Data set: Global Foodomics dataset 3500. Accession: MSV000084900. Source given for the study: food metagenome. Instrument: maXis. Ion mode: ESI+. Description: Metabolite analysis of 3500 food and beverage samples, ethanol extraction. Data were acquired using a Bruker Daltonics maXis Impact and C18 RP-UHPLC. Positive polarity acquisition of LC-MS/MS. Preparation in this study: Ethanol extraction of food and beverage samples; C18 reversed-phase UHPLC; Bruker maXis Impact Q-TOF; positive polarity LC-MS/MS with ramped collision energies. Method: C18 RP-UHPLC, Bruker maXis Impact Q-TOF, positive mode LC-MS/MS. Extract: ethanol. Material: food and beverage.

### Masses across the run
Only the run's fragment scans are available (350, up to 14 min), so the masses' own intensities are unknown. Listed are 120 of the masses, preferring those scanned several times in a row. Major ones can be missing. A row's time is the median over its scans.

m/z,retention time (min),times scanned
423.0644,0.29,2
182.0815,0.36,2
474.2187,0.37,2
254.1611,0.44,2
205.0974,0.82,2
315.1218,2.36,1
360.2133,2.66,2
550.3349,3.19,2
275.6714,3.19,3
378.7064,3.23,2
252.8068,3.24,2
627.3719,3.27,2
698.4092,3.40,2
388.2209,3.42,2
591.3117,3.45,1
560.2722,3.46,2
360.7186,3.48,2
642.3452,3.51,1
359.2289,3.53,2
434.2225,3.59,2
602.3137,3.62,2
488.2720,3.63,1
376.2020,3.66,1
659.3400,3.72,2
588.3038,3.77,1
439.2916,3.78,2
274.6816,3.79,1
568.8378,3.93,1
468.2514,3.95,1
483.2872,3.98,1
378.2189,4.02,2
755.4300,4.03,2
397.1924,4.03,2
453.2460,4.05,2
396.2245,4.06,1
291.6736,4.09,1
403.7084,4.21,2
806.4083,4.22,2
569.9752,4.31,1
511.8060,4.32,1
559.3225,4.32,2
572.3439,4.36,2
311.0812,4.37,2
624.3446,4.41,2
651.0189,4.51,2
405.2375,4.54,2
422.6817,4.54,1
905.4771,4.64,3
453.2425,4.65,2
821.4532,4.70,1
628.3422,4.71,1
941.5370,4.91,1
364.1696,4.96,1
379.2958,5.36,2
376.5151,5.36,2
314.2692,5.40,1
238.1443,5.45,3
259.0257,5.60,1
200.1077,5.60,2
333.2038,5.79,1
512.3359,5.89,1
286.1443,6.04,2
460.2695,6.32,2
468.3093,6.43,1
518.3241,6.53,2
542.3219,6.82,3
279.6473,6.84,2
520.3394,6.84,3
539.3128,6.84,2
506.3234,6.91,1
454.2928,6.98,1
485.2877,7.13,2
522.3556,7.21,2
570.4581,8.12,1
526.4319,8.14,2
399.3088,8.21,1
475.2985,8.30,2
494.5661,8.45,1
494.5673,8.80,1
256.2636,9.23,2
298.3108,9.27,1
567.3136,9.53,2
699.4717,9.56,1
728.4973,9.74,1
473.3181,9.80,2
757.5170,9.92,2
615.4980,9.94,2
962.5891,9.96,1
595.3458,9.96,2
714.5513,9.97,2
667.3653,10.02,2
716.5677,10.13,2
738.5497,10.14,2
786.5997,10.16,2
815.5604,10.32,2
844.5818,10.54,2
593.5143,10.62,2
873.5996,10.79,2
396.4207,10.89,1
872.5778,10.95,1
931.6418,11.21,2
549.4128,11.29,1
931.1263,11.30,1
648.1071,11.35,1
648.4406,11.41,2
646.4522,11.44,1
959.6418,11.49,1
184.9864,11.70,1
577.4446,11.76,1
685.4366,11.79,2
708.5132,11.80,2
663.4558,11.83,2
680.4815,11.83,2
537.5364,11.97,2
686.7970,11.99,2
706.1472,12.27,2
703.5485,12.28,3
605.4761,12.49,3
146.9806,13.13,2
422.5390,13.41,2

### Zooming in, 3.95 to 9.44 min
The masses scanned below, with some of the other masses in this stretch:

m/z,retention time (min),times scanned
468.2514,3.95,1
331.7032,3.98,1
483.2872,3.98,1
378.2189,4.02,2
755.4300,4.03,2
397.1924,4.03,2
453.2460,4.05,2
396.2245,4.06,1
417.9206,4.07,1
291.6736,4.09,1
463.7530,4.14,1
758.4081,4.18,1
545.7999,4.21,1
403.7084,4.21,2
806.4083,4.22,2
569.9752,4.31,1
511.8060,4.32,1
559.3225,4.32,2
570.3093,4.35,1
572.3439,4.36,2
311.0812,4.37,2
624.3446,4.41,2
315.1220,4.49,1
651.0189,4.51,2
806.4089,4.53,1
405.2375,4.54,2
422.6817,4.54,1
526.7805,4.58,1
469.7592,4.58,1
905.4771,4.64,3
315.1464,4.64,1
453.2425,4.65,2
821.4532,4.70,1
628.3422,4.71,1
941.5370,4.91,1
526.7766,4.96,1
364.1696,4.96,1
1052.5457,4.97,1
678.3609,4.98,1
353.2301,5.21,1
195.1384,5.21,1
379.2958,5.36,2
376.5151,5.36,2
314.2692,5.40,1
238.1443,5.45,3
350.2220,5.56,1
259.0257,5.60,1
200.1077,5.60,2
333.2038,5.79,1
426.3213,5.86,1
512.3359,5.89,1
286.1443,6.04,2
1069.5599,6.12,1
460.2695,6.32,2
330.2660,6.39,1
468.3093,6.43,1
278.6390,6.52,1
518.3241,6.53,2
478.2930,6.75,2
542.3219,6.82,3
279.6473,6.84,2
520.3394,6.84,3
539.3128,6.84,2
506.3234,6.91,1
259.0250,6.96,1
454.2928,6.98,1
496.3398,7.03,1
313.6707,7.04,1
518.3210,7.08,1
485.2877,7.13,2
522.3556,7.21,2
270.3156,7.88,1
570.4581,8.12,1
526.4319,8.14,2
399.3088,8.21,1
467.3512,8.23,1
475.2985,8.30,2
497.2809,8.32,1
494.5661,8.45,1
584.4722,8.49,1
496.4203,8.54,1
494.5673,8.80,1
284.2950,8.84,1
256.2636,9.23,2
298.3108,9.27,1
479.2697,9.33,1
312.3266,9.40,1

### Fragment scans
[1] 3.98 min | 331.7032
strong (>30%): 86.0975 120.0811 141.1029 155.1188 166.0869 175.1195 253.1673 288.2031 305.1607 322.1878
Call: Low-mass fragments fit 120.0811 C8H10N+, 86.0975 C5H12N+. No formula scored well. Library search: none.

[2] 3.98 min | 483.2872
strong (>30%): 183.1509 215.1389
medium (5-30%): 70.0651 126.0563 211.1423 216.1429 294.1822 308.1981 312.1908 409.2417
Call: Low-mass fragments fit 70.0651 C4H8N+. No formula scored well. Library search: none.

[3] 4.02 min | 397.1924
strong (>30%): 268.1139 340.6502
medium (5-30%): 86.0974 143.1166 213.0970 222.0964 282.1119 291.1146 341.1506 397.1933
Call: Low-mass fragments fit 86.0974 C5H12N+. No formula scored well. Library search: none.

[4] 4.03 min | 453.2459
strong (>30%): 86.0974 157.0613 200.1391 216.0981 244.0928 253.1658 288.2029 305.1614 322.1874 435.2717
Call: Low-mass fragments fit 157.0613 C6H9N2O3+, 86.0974 C5H12N+. No formula scored well. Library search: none.

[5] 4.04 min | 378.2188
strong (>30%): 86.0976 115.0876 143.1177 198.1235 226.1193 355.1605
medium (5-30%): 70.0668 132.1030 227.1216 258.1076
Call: Low-mass fragments fit 132.1030 C6H14NO2+, 115.0876 C5H11N2O+, 86.0976 C5H12N+. No formula scored well. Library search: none.

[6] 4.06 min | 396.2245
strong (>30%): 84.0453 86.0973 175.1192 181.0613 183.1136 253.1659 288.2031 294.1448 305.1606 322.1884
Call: Precursor loses C3H9NO2 to 305.1606. Low-mass fragments fit 86.0973 C5H12N+, 84.0453 C4H6NO+. No formula scored well. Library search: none.

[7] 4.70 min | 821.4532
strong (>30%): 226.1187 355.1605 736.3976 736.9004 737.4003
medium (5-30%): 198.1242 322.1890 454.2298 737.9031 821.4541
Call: No formula scored well. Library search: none.

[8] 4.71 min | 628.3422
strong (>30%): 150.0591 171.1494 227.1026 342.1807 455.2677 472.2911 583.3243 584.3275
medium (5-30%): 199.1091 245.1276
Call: Precursor loses CH3NO to 583.3243. No formula scored well. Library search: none.

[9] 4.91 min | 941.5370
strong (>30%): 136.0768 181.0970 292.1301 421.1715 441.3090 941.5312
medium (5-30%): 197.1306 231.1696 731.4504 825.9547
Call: Low-mass fragments fit 136.0768 C8H10NO+. No formula scored well. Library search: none.

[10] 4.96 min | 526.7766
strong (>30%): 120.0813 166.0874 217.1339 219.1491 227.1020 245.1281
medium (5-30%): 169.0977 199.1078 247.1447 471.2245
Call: Low-mass fragments fit 166.0874 C9H12NO2+, 120.0813 C8H10N+. No formula scored well. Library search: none.

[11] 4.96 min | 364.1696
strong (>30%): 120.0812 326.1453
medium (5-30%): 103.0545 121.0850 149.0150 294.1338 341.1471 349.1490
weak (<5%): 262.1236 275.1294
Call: Low-mass fragments fit 120.0812 C8H10N+, 103.0545 C8H7+. No formula scored well. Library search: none.

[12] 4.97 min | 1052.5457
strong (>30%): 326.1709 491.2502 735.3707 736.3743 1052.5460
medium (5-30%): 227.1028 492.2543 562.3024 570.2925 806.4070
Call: [M+H]+ of C55H73N9O12; a weak lead is CC(NC(=O)C(NC(=O)C(N)Cc1ccccc1)C(C)C)C(=O)N1CCCC1C(=O)NC(Cc1ccccc1)C(=O)N1CCCC1C(=O)NC(CCC(=O)O)C(=O)NC(C(=O)NC(Cc1ccccc1)C(=O)O)C(C)C or something close to it. Confidence 0.67.
Peak assignments: m/z 1052.5460 C55H74N9O12+ precursor; m/z 227.1028 C10H15N2O4+

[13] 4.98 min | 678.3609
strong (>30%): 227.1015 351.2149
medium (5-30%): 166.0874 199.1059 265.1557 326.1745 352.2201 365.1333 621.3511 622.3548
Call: Low-mass fragments fit 166.0874 C9H12NO2+. No formula scored well. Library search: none.

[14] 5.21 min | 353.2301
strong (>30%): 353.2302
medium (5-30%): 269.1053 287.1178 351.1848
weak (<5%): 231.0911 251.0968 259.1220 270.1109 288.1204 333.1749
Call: Tentative composition C18H34NaO5+. A better scan would help confirm this.

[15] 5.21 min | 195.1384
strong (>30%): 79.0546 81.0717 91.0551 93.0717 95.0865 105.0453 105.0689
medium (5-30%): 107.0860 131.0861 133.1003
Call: Composition C12H19O2+; not identified further. A better scan would help confirm this. Confidence 0.97.
Peak assignments: m/z 131.0861 C10H11+; m/z 107.0860 C8H11+ loss of C4H8O2; m/z 95.0865 C7H11+; m/z 91.0551 C7H7+; m/z 79.0546 C6H7+

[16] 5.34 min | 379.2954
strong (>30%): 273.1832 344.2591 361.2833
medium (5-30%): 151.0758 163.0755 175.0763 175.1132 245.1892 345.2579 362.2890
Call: Likely formula C22H38N2O3 ([M+H]+, ion C22H39N2O3+).

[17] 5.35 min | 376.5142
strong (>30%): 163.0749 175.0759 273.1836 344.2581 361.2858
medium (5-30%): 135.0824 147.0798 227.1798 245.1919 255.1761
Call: No formula scored well. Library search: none.

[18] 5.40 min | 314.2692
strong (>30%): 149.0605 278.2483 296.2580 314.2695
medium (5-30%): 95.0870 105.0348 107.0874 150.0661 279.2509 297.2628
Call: Likely formula C18H35NO3 ([M+H]+, ion C18H36NO3+). Confidence 0.82.
Peak assignments: m/z 314.2695 C18H36NO3+ precursor; m/z 296.2580 C18H34NO2+ loss of H2O; m/z 278.2483 C18H32NO+ loss of 2 H2O; m/z 105.0348 C7H5O+

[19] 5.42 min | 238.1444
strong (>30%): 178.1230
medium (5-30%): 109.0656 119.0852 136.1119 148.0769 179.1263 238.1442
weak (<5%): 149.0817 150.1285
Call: Likely formula C13H19NO3 ([M+H]+, ion C13H20NO3+). Confidence 0.88.
Peak assignments: m/z 238.1442 C13H20NO3+ precursor; m/z 178.1230 C11H16NO+ loss of C2H4O2; m/z 150.1285 C10H16N+ loss of C3H4O3; m/z 148.0769 C9H10NO+ loss of C4H10O2; m/z 136.1119 C9H14N+; m/z 119.0852 C9H11+; m/z 109.0656 C7H9O+

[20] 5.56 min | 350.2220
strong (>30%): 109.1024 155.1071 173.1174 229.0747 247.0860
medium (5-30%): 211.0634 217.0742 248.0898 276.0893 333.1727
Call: Low-mass fragments fit 155.1071 C9H15O2+, 109.1024 C8H13+. No formula scored well. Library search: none.

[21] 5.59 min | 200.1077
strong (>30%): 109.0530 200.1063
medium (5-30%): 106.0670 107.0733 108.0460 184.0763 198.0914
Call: Likely formula C13H13NO ([M+H]+, ion C13H14NO+). Confidence 0.99.
Peak assignments: m/z 200.1063 C13H14NO+ precursor; m/z 184.0763 C12H10NO+ loss of CH4; m/z 109.0530 C6H7NO+•

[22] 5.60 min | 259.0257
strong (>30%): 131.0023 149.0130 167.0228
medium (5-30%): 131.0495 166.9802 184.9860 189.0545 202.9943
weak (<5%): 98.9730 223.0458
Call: Reads as metal adduct ion. Confidence 0.82.

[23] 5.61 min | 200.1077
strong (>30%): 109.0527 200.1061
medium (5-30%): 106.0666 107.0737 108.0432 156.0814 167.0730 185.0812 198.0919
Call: [M+H]+ of C13H13NO; a weak lead is 3-(4-methylanilino)phenol, Cc1ccc(Nc2cccc(O)c2)cc1 or something close to it. Confidence 0.50. Class: Benzene and substituted derivatives.
Peak assignments: m/z 200.1061 C13H14NO+ precursor; m/z 156.0814 C11H10N+ loss of C2H4O; m/z 109.0527 C6H7NO+•; m/z 107.0737 C7H9N+•

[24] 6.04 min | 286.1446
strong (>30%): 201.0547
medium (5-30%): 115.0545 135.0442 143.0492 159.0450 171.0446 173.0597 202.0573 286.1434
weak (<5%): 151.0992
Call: C17H19NO3, seen as [M+H]+. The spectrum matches Piperine, O=C(C=CC=Cc1ccc2c(c1)OCO2)N1CCCCC1 (MSI level 2).
Peak assignments: m/z 286.1434 C17H20NO3+ precursor; m/z 201.0547 C12H9O3+ loss of C5H11N; m/z 173.0597 C11H9O2+; m/z 171.0446 C11H7O2+; m/z 159.0450 C10H7O2+; m/z 143.0492 C10H7O+; m/z 135.0442 C8H7O2+; m/z 115.0545 C9H7+

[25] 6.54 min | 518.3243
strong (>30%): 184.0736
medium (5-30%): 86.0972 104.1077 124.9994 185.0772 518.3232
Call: Lipid: LPC 18:3 (C26H48NO7P, [M+H]+). The chain is known only by its carbons and double bonds.
Peak assignments: m/z 518.3232 C26H49NO7P+ precursor; m/z 184.0736 C5H15NO4P+; m/z 124.9994 C2H6O4P+; m/z 104.1077 C5H14NO+; m/z 86.0972 C5H12N+

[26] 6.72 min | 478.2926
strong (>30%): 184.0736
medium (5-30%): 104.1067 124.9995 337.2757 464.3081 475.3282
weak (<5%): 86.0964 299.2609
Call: Composition C23H45NO7P+; not identified further. Confidence 1.00. Class: Glycerophospholipids.
Peak assignments: m/z 337.2757 C21H37O3+; m/z 184.0736 C5H15NO4P+; m/z 124.9995 C2H6O4P+; m/z 104.1067 C5H14NO+; m/z 86.0964 C5H12N+

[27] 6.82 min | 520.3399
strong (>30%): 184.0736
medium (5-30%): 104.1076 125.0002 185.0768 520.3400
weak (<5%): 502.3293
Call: lysophosphatidylcholine; LPC 18:2; C26H50NO7P; [M+H]+. The chain is known only by its carbons and double bonds.
Peak assignments: m/z 520.3400 C26H51NO7P+ precursor; m/z 502.3293 C26H49NO6P+ loss of H2O; m/z 184.0736 C5H15NO4P+; m/z 125.0002 C2H6O4P+; m/z 104.1076 C5H14NO+

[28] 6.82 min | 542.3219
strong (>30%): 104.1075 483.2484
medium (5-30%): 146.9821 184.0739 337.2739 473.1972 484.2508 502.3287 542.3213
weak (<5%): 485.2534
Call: Comes out with scan 27, and the two masses fit one molecule, C26H50NO7P, as [M+H]+ there and [M+Na]+ here. So this ion is probably C26H50NNaO7P+.
Peak assignments: m/z 483.2484 C23H41NaO7P+ loss of C3H9N; m/z 146.9821 C2H5NaO4P+; m/z 104.1075 C5H14NO+

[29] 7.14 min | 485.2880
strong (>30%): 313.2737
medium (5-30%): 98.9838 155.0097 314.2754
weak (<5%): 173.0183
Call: Lipid LPG 16:0 (C22H45O9P, [M+H]+), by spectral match.
Peak assignments: m/z 313.2737 C19H37O3+

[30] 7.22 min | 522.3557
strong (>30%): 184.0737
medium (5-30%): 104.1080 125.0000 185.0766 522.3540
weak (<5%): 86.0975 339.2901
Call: [M+H]+ of LPC 18:1, C26H52NO7P (rule-based lipid annotation).
Peak assignments: m/z 522.3540 C26H53NO7P+ precursor; m/z 339.2901 C21H39O3+; m/z 184.0737 C5H15NO4P+; m/z 125.0000 C2H6O4P+; m/z 104.1080 C5H14NO+; m/z 86.0975 C5H12N+

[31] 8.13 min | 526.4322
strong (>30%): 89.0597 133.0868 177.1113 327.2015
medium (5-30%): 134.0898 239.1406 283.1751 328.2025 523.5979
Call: Likely formula C27H56O8 ([M+NH4]+, ion C27H60NO8+). Confidence 0.96.
Peak assignments: m/z 327.2015 C14H31O8+; m/z 283.1751 C12H27O7+
Candidates for C27H56O8 [M+NH4]+, with the chance of each: 0.19 CCCCCCCCCCCCCOCCOCCOCCOCCOCCOCCOCCO; 0.10 CCCCCCCCCCCC(C)OCCOCCOCCOCCOCCOCCOCCO (in silico); 0.71 something else

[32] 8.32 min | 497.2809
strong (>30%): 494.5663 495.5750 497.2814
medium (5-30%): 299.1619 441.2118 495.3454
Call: Composition C28H43NaO4P+; not identified further. Another ion of the same compound would help confirm this. Much of the strong signal is not assigned to this ion.

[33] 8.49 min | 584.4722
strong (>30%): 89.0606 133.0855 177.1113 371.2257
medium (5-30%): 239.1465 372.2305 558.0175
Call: Likely formula C30H62O9 ([M+NH4]+, ion C30H66NO9+). A better scan would help confirm this. Confidence 0.77.
Peak assignments: m/z 133.0855 C6H13O3+; m/z 89.0606 C4H9O2+
Candidates for C30H62O9 [M+NH4]+, with the chance of each: 0.25 CCCCCCCCCCCCCCOCCOCCOCCOCCOCCOCCOCCOCCO; 0.04 CCCCCCCCCCCCC(C)OCCOCCOCCOCCOCCOCCOCCOCCO (in silico); 0.71 something else

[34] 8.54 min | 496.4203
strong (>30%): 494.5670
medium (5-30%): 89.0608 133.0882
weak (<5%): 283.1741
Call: Tentative composition C26H58NO7+. A better scan would help confirm this. Much of the strong signal is not assigned to this ion.

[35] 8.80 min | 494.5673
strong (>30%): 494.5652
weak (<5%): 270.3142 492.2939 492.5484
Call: Tentative composition C34H72N+.

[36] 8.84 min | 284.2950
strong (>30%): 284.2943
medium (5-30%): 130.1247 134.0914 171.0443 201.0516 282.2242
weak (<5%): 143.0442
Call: Tentative composition C18H38NO+. A better scan would help confirm this.

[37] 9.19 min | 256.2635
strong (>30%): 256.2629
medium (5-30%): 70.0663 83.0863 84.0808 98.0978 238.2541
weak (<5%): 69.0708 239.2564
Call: Likely formula C16H33NO ([M+H]+, ion C16H34NO+). Confidence 0.98.
Peak assignments: m/z 256.2629 C16H34NO+ precursor; m/z 238.2541 C16H32N+ loss of H2O; m/z 84.0808 C5H10N+; m/z 83.0863 C6H11+; m/z 70.0663 C4H8N+; m/z 69.0708 C5H9+

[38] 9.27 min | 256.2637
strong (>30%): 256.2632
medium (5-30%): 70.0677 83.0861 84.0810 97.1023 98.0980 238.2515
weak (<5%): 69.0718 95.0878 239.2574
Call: Composition C16H34NO+; not identified further. A better scan would help confirm this.

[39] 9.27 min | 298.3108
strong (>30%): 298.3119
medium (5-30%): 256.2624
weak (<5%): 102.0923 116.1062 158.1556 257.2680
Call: Composition C19H40NO+; not identified further. A better scan would help confirm this.

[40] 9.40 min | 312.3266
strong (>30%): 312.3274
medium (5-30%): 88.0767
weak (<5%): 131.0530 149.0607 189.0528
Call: Tentative composition C20H42NO+. Confidence 0.65.
Peak assignments: m/z 312.3274 C20H42NO+ precursor; m/z 88.0767 C4H10NO+
Candidates for C20H41NO [M+H]+, with the chance of each: 0.06 4-hexadecylmorpholine, CCCCCCCCCCCCCCCCN1CCOCC1; 0.04 N-hexadecyl-2-methylpropanamide, CCCCCCCCCCCCCCCCNC(=O)C(C)C; 0.90 something else

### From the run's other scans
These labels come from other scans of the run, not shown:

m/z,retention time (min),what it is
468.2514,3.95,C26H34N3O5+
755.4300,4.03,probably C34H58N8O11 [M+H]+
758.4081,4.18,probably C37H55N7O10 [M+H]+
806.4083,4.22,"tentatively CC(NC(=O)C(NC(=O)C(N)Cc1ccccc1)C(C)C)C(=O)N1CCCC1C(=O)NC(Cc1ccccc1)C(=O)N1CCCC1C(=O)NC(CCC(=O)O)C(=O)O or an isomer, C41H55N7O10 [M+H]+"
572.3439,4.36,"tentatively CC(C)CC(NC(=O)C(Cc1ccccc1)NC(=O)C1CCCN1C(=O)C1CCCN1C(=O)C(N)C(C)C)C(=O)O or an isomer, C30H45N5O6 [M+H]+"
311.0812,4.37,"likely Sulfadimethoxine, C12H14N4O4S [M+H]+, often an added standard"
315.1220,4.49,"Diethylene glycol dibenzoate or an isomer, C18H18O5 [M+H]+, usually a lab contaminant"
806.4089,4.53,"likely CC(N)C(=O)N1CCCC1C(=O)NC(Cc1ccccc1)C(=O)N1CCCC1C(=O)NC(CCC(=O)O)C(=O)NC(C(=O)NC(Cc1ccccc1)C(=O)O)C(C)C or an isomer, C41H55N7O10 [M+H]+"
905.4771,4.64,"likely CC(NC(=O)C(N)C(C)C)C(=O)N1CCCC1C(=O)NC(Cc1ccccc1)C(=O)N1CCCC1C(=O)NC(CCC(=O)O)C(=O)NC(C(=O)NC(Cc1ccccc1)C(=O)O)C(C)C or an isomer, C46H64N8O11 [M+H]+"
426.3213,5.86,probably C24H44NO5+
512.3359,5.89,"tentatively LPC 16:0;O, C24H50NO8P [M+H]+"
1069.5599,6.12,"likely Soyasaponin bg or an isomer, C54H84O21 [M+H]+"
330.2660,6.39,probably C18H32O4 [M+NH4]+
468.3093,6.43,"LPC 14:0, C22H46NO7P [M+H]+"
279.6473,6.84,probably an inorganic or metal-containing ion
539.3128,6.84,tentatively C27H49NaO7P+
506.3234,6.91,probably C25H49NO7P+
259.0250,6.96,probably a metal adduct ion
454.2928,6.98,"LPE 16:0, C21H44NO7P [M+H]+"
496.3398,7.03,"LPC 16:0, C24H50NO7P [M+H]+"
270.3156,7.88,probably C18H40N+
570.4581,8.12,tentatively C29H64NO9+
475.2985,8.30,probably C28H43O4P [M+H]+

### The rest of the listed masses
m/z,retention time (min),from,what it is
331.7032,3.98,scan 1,no label
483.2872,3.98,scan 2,no label
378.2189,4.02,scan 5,no label
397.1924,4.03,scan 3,no label
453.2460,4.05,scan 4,no label
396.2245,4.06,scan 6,no label
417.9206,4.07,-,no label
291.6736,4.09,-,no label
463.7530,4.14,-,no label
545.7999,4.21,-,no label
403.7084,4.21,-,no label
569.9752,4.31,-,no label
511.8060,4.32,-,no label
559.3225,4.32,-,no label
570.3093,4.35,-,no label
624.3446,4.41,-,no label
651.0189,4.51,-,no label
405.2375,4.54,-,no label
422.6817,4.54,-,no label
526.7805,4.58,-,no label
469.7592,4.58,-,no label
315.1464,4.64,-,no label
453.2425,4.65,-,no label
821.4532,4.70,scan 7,no label
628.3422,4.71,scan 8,no label
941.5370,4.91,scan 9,no label
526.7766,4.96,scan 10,no label
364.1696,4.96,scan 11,no label
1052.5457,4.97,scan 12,"tentatively CC(NC(=O)C(NC(=O)C(N)Cc1ccccc1)C(C)C)C(=O)N1CCCC1C(=O)NC(Cc1ccccc1)C(=O)N1CCCC1C(=O)NC(CCC(=O)O)C(=O)NC(C(=O)NC(Cc1ccccc1)C(=O)O)C(C)C or an isomer, C55H73N9O12 [M+H]+"
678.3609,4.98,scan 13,no label
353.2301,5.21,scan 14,tentatively C18H34NaO5+
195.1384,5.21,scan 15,probably C12H19O2+
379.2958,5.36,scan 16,probably C22H38N2O3 [M+H]+
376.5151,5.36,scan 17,no label
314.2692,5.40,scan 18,probably C18H35NO3 [M+H]+
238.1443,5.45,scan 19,probably C13H19NO3 [M+H]+
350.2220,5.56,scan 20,no label
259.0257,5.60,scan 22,probably a metal adduct ion
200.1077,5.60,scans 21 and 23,"tentatively 3-(4-methylanilino)phenol or an isomer, C13H13NO [M+H]+"
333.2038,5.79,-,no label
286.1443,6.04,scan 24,"putatively Piperine, C17H19NO3 [M+H]+"
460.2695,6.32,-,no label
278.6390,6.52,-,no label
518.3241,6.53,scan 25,"LPC 18:3, C26H48NO7P [M+H]+"
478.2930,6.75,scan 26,C23H45NO7P+
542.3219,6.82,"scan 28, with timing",probably [M+Na]+ of the molecule that gives 520.3394 (LPC 18:2)
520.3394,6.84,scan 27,"LPC 18:2, C26H50NO7P [M+H]+"
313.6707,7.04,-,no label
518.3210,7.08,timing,probably [M+Na]+ of the molecule that gives 496.3398 (LPC 16:0)
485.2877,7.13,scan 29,"putatively LPG 16:0, C22H45O9P [M+H]+"
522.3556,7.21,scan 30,"LPC 18:1, C26H52NO7P [M+H]+"
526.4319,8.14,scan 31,probably C27H56O8 [M+NH4]+
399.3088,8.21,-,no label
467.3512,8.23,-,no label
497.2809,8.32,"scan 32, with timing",probably [M+Na]+ of the molecule that gives 475.2985 (C28H43O4P)
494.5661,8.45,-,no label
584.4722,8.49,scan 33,probably C30H62O9 [M+NH4]+
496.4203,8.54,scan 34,tentatively C26H58NO7+ (the spectrum may be mixed)
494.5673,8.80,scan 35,tentatively C34H72N+
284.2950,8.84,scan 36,tentatively C18H38NO+
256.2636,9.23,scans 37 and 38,probably C16H33NO [M+H]+
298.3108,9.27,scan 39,probably C19H40NO+
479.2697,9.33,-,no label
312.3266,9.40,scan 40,tentatively C20H42NO+

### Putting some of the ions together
- At 6.84 min, 2 masses probably come from one molecule, LPC 18:2 (C26H50NO7P): 520.3394 [M+H]+ and 542.3219 [M+Na]+.
- At 7.03 min, 2 masses probably come from one molecule, LPC 16:0 (C24H50NO7P): 496.3398 [M+H]+ and 518.3210 [M+Na]+.
- At 8.30 min, 2 masses probably come from one molecule, C28H43O4P: 475.2985 [M+H]+ and 497.2809 [M+Na]+.